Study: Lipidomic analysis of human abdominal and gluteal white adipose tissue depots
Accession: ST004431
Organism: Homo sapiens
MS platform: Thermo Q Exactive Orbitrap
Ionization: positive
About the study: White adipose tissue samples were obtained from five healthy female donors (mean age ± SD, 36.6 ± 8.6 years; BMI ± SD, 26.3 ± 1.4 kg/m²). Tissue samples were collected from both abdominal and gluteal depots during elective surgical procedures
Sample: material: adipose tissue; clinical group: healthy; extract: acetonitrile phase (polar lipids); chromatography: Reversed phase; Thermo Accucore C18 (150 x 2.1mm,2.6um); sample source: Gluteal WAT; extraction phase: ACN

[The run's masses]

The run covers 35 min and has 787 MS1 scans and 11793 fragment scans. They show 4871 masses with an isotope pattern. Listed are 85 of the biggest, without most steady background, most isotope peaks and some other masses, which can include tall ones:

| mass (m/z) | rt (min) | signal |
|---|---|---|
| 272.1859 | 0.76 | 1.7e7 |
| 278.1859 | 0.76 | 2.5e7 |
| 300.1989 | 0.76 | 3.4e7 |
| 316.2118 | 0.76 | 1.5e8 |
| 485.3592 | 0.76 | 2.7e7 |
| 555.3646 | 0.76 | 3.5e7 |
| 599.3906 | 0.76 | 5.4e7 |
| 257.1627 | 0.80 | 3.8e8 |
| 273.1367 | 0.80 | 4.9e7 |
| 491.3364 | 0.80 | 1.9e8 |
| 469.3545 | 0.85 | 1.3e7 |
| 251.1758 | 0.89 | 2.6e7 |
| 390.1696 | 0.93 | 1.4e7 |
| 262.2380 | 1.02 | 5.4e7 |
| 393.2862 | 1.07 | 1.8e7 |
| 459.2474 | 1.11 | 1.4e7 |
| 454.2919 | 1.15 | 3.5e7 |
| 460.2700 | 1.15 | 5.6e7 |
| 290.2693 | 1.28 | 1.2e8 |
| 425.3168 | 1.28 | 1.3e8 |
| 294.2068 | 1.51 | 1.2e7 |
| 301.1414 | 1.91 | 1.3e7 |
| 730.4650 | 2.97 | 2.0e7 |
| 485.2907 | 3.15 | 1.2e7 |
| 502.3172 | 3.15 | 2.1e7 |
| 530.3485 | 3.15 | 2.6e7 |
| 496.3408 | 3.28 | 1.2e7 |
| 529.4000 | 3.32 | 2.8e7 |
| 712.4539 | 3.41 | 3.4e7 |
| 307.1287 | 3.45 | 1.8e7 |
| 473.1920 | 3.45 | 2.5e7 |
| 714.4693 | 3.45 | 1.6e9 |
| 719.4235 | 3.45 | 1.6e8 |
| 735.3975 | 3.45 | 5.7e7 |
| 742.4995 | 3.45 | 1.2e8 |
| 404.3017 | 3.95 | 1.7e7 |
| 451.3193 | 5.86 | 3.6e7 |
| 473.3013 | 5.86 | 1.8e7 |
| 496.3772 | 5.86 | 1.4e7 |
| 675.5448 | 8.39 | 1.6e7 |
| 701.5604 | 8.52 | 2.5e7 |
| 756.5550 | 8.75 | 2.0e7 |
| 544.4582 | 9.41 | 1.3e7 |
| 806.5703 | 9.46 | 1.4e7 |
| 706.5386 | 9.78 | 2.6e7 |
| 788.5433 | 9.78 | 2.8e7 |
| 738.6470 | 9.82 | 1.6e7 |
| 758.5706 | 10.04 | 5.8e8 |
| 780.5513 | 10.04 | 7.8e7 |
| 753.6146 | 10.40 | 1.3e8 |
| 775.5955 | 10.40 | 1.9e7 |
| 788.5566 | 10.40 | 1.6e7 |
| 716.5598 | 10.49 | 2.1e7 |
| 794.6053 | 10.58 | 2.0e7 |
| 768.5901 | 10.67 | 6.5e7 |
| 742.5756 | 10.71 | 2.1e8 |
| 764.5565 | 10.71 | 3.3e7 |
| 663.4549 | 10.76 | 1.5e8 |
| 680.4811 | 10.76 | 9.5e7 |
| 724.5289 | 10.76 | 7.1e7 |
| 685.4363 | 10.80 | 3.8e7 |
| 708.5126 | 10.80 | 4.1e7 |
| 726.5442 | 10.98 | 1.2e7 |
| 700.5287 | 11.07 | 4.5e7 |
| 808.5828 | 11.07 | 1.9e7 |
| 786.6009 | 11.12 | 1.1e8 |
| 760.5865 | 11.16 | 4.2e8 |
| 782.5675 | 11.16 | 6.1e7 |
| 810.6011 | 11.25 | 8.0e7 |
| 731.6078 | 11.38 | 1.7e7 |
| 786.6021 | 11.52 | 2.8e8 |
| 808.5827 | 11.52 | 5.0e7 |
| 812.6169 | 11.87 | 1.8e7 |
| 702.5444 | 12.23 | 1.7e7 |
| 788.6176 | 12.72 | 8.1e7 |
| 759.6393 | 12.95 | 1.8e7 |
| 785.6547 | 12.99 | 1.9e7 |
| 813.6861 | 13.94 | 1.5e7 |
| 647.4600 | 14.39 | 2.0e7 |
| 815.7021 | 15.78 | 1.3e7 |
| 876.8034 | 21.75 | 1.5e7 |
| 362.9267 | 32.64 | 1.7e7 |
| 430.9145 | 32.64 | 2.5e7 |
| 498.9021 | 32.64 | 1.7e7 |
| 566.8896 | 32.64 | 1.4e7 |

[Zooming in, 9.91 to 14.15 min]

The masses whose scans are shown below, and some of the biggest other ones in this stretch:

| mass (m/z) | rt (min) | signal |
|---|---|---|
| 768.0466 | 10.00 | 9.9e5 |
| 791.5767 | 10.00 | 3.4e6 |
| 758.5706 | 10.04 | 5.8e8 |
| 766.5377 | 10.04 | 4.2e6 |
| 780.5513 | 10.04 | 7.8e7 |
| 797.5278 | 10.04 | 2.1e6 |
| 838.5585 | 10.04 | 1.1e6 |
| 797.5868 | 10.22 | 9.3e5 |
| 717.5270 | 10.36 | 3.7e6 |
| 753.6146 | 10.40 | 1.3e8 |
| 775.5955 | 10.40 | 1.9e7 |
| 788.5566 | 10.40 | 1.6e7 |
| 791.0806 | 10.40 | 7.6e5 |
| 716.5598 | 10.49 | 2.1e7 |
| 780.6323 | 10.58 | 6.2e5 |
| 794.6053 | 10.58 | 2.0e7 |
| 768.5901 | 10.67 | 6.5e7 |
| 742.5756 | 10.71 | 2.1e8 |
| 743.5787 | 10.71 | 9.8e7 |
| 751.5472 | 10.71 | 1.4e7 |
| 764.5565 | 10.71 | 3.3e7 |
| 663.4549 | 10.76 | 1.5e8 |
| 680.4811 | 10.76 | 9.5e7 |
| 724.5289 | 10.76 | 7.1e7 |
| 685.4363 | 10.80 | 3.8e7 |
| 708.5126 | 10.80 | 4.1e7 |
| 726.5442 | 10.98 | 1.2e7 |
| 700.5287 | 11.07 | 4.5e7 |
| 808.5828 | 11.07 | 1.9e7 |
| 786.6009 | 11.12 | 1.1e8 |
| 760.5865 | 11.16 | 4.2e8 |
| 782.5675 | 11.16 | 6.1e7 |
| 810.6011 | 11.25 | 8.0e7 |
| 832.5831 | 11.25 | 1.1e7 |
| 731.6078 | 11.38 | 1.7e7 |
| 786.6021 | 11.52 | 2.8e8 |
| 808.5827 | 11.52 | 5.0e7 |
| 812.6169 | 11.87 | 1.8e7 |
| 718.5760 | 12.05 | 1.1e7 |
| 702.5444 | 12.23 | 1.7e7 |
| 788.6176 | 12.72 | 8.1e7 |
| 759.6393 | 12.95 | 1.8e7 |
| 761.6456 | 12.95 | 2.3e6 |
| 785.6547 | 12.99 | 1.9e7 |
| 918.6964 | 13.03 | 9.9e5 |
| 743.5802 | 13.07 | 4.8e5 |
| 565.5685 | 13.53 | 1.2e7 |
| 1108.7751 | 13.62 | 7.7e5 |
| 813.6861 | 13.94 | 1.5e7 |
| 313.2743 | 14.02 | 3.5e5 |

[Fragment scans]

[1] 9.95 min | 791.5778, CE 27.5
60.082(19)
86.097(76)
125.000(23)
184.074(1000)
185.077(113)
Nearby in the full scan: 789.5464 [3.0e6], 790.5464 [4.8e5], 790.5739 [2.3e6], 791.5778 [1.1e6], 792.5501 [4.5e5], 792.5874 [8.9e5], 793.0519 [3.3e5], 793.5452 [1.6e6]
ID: Likely the lipid PC O-38:7 (C46H80NO7P, [M+H]+). What was isolated is the M+1 isotope of that ion.

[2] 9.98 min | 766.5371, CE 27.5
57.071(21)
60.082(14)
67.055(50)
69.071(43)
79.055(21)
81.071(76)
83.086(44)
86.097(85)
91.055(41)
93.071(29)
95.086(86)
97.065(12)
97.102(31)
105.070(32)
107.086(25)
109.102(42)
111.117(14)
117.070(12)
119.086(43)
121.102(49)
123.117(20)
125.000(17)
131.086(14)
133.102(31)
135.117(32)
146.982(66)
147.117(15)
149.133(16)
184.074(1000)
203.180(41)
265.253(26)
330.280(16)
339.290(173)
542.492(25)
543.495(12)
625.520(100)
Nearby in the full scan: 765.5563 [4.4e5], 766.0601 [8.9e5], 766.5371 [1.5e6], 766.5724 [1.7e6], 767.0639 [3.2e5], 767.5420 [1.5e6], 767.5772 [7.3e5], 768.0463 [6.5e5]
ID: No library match. Formula: undetermined. Low-mass fragments fit 95.086 C7H11+, 86.097 C5H12N+, 81.071 C6H9+. The spectrum may be mixed.

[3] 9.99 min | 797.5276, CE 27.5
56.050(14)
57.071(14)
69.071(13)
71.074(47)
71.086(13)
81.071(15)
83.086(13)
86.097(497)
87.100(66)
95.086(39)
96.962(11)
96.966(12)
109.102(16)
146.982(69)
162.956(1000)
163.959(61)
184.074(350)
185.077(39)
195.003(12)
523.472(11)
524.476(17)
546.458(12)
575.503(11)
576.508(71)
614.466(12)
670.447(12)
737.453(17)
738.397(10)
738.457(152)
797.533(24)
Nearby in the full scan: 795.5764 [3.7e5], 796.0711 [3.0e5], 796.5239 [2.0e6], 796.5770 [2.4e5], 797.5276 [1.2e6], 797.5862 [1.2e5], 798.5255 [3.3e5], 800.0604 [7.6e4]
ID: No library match. Formula: undetermined. Losses from the precursor: C3H9N to 738.457. Low-mass fragments fit 86.097 C5H12N+.

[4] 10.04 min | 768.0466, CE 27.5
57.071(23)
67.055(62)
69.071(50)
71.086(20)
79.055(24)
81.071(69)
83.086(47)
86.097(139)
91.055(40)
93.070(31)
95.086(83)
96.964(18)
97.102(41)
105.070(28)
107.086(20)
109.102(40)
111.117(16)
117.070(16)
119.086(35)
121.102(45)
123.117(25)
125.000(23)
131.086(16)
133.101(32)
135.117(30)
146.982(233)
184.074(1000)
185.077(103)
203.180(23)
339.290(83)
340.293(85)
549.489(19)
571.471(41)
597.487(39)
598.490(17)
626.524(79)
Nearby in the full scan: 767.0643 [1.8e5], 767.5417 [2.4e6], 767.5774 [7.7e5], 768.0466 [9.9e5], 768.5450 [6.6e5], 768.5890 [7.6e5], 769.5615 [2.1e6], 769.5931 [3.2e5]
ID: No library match. Formula: undetermined. Low-mass fragments fit 95.086 C7H11+, 86.097 C5H12N+, 81.071 C6H9+. The spectrum may be mixed.

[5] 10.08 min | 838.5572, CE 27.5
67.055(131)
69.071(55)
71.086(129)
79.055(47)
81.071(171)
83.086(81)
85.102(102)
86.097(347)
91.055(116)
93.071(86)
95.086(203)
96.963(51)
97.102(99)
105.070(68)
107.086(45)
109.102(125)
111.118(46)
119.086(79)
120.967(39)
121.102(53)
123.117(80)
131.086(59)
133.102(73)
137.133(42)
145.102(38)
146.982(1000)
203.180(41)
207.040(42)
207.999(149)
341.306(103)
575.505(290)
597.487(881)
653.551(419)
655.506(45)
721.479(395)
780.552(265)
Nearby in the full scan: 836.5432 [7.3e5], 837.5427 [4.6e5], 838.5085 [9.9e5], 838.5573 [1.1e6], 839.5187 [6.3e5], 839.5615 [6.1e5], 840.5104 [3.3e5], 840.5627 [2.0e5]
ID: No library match. Formula: undetermined. Low-mass fragments fit 133.102 C10H13+, 131.086 C10H11+, 123.117 C9H15+, 121.102 C9H13+, 119.086 C9H11+, 109.102 C8H13+, 105.070 C8H9+, 97.102 C7H13+, 95.086 C7H11+, 93.071 C7H9+, 91.055 C7H7+, 86.097 C5H12N+, 85.102 C6H13+, 83.086 C6H11+, 81.071 C6H9+, 71.086 C5H11+, 67.055 C5H7+.

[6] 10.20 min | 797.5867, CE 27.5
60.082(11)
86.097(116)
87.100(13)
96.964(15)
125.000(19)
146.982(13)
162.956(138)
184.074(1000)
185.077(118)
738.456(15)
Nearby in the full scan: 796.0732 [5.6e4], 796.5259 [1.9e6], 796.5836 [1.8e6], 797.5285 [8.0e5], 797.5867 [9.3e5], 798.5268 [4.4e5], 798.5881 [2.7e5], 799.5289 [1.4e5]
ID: Ion formula probably C45H83NO8P+.

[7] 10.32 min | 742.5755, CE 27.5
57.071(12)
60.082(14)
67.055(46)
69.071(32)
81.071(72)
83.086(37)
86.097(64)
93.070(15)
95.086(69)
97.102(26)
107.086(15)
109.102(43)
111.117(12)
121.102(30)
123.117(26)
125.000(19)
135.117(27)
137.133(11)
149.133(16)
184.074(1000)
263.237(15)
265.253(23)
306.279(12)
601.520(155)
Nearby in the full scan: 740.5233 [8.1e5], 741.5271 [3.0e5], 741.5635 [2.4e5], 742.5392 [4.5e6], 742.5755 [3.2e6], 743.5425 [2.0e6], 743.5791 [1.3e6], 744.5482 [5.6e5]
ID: C42H81NO7P+; most likely C42H80NO7P as [M+H]+. No structure assigned. Class: Glycerophospholipids. The spectrum may be mixed.
Peak assignments: 67.055 = C5H7+; 81.071 = C6H9+; 86.097 = C5H12N+; 95.086 = C7H11+; 109.102 = C8H13+; 184.074 = C5H15NO4P+; 601.520 = C39H69O4+

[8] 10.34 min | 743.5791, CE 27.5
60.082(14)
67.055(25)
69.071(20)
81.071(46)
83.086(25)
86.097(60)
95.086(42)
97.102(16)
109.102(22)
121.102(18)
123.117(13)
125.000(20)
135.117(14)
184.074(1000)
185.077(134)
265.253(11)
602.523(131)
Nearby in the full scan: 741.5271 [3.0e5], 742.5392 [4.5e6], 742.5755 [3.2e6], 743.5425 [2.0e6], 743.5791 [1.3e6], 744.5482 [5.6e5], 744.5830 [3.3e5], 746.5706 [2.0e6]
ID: Lipid PC O-34:3 (C42H80NO7P, [M+H]+); chains and positions are not fixed. What was isolated is the M+1 isotope of that ion. The spectrum may be mixed.

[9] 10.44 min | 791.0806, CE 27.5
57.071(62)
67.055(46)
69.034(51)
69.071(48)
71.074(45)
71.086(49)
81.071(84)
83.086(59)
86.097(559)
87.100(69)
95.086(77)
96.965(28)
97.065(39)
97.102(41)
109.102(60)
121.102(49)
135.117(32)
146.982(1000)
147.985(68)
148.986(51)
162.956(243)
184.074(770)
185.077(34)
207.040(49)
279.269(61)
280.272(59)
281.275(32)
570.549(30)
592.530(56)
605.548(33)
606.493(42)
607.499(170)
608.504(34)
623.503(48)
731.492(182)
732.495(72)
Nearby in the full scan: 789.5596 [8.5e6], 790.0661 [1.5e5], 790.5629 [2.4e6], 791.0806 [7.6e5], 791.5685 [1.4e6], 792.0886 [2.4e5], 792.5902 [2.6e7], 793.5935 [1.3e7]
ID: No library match. Formula: undetermined. Low-mass fragments fit 109.102 C8H13+, 95.086 C7H11+, 86.097 C5H12N+, 83.086 C6H11+, 81.071 C6H9+. The spectrum may be mixed.

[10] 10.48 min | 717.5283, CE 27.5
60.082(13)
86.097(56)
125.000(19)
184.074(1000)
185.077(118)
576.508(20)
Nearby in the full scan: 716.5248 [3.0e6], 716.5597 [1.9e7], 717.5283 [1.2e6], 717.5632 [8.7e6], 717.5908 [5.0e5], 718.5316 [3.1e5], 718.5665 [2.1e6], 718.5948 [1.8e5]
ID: Ion formula probably C39H75NO8P+. The spectrum may be mixed.

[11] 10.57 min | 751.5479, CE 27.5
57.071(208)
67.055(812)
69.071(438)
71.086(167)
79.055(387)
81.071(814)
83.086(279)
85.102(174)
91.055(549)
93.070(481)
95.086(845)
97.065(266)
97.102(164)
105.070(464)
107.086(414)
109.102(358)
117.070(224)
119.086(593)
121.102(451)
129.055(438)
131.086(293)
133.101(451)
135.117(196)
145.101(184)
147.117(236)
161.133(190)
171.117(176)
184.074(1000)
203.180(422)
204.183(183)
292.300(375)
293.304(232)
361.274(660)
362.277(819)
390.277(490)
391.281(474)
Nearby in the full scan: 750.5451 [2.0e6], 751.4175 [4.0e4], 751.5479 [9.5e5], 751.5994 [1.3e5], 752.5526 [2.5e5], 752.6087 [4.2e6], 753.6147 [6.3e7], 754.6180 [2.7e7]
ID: The ion is C43H77NO7P+. Class: Glycerophospholipids. What was isolated is the M+1 isotope of that ion.

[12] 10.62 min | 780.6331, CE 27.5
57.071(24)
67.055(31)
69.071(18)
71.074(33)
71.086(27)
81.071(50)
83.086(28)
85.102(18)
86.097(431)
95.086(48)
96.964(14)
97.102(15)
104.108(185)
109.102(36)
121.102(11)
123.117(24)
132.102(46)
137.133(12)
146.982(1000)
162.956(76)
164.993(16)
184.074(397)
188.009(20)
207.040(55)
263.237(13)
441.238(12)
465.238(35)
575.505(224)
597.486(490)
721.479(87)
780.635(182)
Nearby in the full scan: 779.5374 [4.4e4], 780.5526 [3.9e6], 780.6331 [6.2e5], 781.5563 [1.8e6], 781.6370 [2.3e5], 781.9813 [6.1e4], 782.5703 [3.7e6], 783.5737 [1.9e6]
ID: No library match. Formula: undetermined. Low-mass fragments fit 104.108 C5H14NO+, 86.097 C5H12N+, 81.071 C6H9+. The spectrum may be mixed.

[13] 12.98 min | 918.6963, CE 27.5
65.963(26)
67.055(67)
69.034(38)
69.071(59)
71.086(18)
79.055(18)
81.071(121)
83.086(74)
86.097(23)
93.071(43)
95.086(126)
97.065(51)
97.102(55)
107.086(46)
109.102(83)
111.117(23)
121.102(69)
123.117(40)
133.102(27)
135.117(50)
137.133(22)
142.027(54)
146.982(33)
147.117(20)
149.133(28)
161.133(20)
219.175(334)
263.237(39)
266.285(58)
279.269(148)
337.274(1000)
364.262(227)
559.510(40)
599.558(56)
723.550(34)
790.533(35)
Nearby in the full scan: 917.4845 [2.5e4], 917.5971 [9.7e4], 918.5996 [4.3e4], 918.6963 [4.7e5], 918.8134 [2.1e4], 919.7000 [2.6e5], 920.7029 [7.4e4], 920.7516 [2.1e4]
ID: Ion formula probably C54H97NO8P+.
Peak assignments: 67.055 = C5H7+; 69.071 = C5H9+; 81.071 = C6H9+; 83.086 = C6H11+; 93.071 = C7H9+; 95.086 = C7H11+; 97.065 = C6H9O+; 97.102 = C7H13+; 107.086 = C8H11+; 109.102 = C8H13+; 121.102 = C9H13+; 135.117 = C10H15+; 142.027 = C2H9NO4P+; 219.175 = C15H23O+; 266.285 = C18H36N+; 279.269 = C19H35O+; 337.274 = C21H37O3+; 364.262 = C18H39NO4P+; 559.510 = C37H67O3+; 599.558 = C44H71+

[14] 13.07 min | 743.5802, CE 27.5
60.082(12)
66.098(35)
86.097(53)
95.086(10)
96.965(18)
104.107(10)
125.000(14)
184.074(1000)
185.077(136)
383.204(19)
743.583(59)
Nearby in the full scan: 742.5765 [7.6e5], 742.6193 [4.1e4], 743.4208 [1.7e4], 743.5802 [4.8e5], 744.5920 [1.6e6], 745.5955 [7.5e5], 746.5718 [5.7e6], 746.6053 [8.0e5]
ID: Likely the lipid PC O-34:3 (C42H80NO7P, [M+H]+). What was isolated is the M+1 isotope of that ion.

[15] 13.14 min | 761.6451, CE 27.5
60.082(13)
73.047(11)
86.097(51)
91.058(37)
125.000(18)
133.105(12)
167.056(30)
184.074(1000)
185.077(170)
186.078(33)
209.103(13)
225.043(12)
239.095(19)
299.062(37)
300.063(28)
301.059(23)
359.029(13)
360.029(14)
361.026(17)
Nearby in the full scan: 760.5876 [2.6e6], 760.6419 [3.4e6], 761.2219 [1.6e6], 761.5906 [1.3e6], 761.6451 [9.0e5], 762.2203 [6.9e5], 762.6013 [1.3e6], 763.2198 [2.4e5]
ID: Tentatively the lipid SM 38:1;O2 (C43H87N2O6P, [M+H]+). What was isolated is the M+2 isotope of that ion. The spectrum may be mixed.

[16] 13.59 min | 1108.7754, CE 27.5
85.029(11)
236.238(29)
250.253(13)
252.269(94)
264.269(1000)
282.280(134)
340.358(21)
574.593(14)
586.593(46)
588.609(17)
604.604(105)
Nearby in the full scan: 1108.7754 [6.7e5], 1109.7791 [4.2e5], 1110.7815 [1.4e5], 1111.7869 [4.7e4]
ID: C58H110NO18+; most likely C58H109NO18 as [M+H]+. No structure assigned. Class: Sphingolipids.
Ranked candidates for C58H109NO18 [M+H]+: CCCCCCCCCCCCCC=CC(O)C(COC1OC(CO)C(OC2OC(CO)C(OC3OC(CO)C(O)C(O)C3O)C(O)C2O)C(O)C1O)NC(=O)CCCCCCCCCCCCCCCCCCCCC (23%); iGb3Cer d18:1/22:0, CCCCCCCCCCCCCC=CC(O)C(COC1OC(CO)C(OC2OC(CO)C(O)C(OC3OC(CO)C(O)C(O)C3O)C2O)C(O)C1O)NC(=O)CCCCCCCCCCCCCCCCCCCCC (11%); CCCCCCCCCCCCCC=CC(O)C(COC1OC(COC2OC(CO)C(OC3OC(CO)C(O)C(O)C3O)C(O)C2O)C(O)C(O)C1O)NC(=O)CCCCCCCCCCCCCCCCCCCCC (4%); none of these (62%)
Peak assignments: 252.269 = C17H34N+; 264.269 = C18H34N+; 282.280 = C18H36NO+

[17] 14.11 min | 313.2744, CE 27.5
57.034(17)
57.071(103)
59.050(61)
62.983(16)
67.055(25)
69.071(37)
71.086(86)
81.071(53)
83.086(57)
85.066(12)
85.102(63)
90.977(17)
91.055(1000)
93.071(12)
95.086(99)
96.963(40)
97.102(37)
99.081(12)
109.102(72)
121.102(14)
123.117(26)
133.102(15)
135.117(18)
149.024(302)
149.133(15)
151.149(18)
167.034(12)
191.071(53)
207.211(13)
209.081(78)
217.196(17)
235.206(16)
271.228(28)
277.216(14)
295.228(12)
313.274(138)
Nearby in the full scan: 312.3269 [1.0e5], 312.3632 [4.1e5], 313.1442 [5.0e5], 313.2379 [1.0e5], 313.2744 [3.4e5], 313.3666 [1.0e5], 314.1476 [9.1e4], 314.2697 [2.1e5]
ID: Tentatively the lipid MG 16:0 (C19H38O4, [M+H-H2O]+). The spectrum may be mixed.
Peak assignments: 57.071 = C4H9+; 59.050 = C3H7O+; 71.086 = C5H11+; 81.071 = C6H9+; 83.086 = C6H11+; 85.102 = C6H13+; 91.055 = C7H7+; 95.086 = C7H11+; 109.102 = C8H13+; 313.274 = C19H37O3+ (precursor)

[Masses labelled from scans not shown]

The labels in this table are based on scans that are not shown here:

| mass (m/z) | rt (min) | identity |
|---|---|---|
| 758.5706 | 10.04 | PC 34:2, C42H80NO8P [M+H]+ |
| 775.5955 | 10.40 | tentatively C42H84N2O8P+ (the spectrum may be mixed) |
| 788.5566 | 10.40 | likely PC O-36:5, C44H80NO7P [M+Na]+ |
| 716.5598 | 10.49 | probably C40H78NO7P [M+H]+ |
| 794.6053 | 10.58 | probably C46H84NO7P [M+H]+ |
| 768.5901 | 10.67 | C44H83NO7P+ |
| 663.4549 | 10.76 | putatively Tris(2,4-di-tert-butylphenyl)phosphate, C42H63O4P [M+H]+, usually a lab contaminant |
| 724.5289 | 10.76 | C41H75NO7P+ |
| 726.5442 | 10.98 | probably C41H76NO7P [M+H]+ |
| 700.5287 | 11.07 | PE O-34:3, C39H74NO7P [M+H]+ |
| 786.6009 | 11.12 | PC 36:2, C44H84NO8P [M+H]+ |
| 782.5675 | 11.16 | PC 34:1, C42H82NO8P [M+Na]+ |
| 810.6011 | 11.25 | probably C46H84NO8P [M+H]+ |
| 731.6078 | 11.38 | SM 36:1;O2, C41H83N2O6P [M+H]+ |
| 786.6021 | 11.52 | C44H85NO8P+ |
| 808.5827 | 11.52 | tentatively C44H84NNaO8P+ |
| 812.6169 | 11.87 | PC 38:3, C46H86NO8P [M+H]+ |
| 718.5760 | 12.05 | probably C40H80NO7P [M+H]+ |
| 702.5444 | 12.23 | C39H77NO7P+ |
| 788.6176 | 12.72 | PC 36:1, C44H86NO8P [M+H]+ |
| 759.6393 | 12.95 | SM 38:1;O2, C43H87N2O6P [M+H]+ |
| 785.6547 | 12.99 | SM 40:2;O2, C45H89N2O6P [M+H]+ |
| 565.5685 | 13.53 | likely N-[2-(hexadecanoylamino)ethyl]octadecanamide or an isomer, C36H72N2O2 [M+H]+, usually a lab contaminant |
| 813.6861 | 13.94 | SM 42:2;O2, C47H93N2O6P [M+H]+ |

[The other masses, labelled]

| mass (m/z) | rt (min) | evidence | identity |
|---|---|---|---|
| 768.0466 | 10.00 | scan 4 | not assigned |
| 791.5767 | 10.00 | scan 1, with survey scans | probably an isotope peak of 790.5744 |
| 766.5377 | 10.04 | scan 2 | not assigned |
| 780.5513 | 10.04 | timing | probably [M+Na]+ of the molecule that gives 758.5706 (PC 34:2) |
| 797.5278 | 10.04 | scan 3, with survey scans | probably an isotope peak of 796.5246 |
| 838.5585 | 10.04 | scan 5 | not assigned |
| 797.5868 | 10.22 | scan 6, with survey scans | probably an isotope peak of 796.5825 |
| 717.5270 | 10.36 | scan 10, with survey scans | probably an isotope peak of 716.5239 |
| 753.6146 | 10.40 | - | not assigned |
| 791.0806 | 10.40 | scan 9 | not assigned |
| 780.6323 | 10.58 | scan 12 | not assigned |
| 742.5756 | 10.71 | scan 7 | probably C42H80NO7P [M+H]+ (the spectrum may be mixed) |
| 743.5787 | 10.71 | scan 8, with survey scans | probably an isotope peak of 742.5756 |
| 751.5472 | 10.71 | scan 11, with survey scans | probably an isotope peak of 750.5439 |
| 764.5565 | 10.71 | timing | probably [M+Na]+ of the molecule that gives 742.5756 (C42H80NO7P) |
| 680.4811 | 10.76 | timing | probably [M+NH4]+ of the molecule that gives 663.4549 (putatively Tris(2,4-di-tert-butylphenyl)phosphate), usually a lab contaminant |
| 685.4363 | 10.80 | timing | probably [M+Na]+ of the molecule that gives 663.4549 (putatively Tris(2,4-di-tert-butylphenyl)phosphate), usually a lab contaminant |
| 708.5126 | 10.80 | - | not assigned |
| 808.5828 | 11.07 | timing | probably [M+Na]+ of the molecule that gives 786.6009 (PC 36:2) |
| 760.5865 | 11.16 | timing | probably [M+H]+ of the molecule that gives 782.5675 (PC 34:1) |
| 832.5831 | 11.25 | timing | probably [M+Na]+ of the molecule that gives 810.6011 (C46H84NO8P) |
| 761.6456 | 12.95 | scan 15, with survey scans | probably an isotope peak of 759.6393 |
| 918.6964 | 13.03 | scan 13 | tentatively C54H97NO8P+ |
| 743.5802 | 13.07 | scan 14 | perhaps an isotope peak of C42H81NO7P+ |
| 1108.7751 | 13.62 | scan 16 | probably C58H109NO18 [M+H]+ |
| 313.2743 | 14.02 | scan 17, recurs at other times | tentatively MG 16:0, C19H38O4 [M+H-H2O]+ (the spectrum may be mixed) (perhaps background, or a peak's tail) |

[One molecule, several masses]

- At 10.04 min, 2 masses probably come from one molecule, PC 34:2 (C42H80NO8P): 758.5706 [M+H]+ and 780.5513 [M+Na]+.
- At 10.71 min, 2 masses probably come from one molecule, C42H80NO7P: 742.5756 [M+H]+ and 764.5565 [M+Na]+.
- At 10.76 min, 3 masses probably come from one molecule, putatively Tris(2,4-di-tert-butylphenyl)phosphate (C42H63O4P), usually a lab contaminant: 663.4549 [M+H]+, 685.4363 [M+Na]+ and 680.4811 [M+NH4]+.
- At 11.12 min, 2 masses probably come from one molecule, PC 36:2 (C44H84NO8P): 786.6009 [M+H]+ and 808.5828 [M+Na]+.
- At 11.16 min, 2 masses probably come from one molecule, PC 34:1 (C42H82NO8P): 782.5675 [M+Na]+ and 760.5865 [M+H]+.
- At 11.25 min, 2 masses probably come from one molecule, C46H84NO8P: 810.6011 [M+H]+ and 832.5831 [M+Na]+.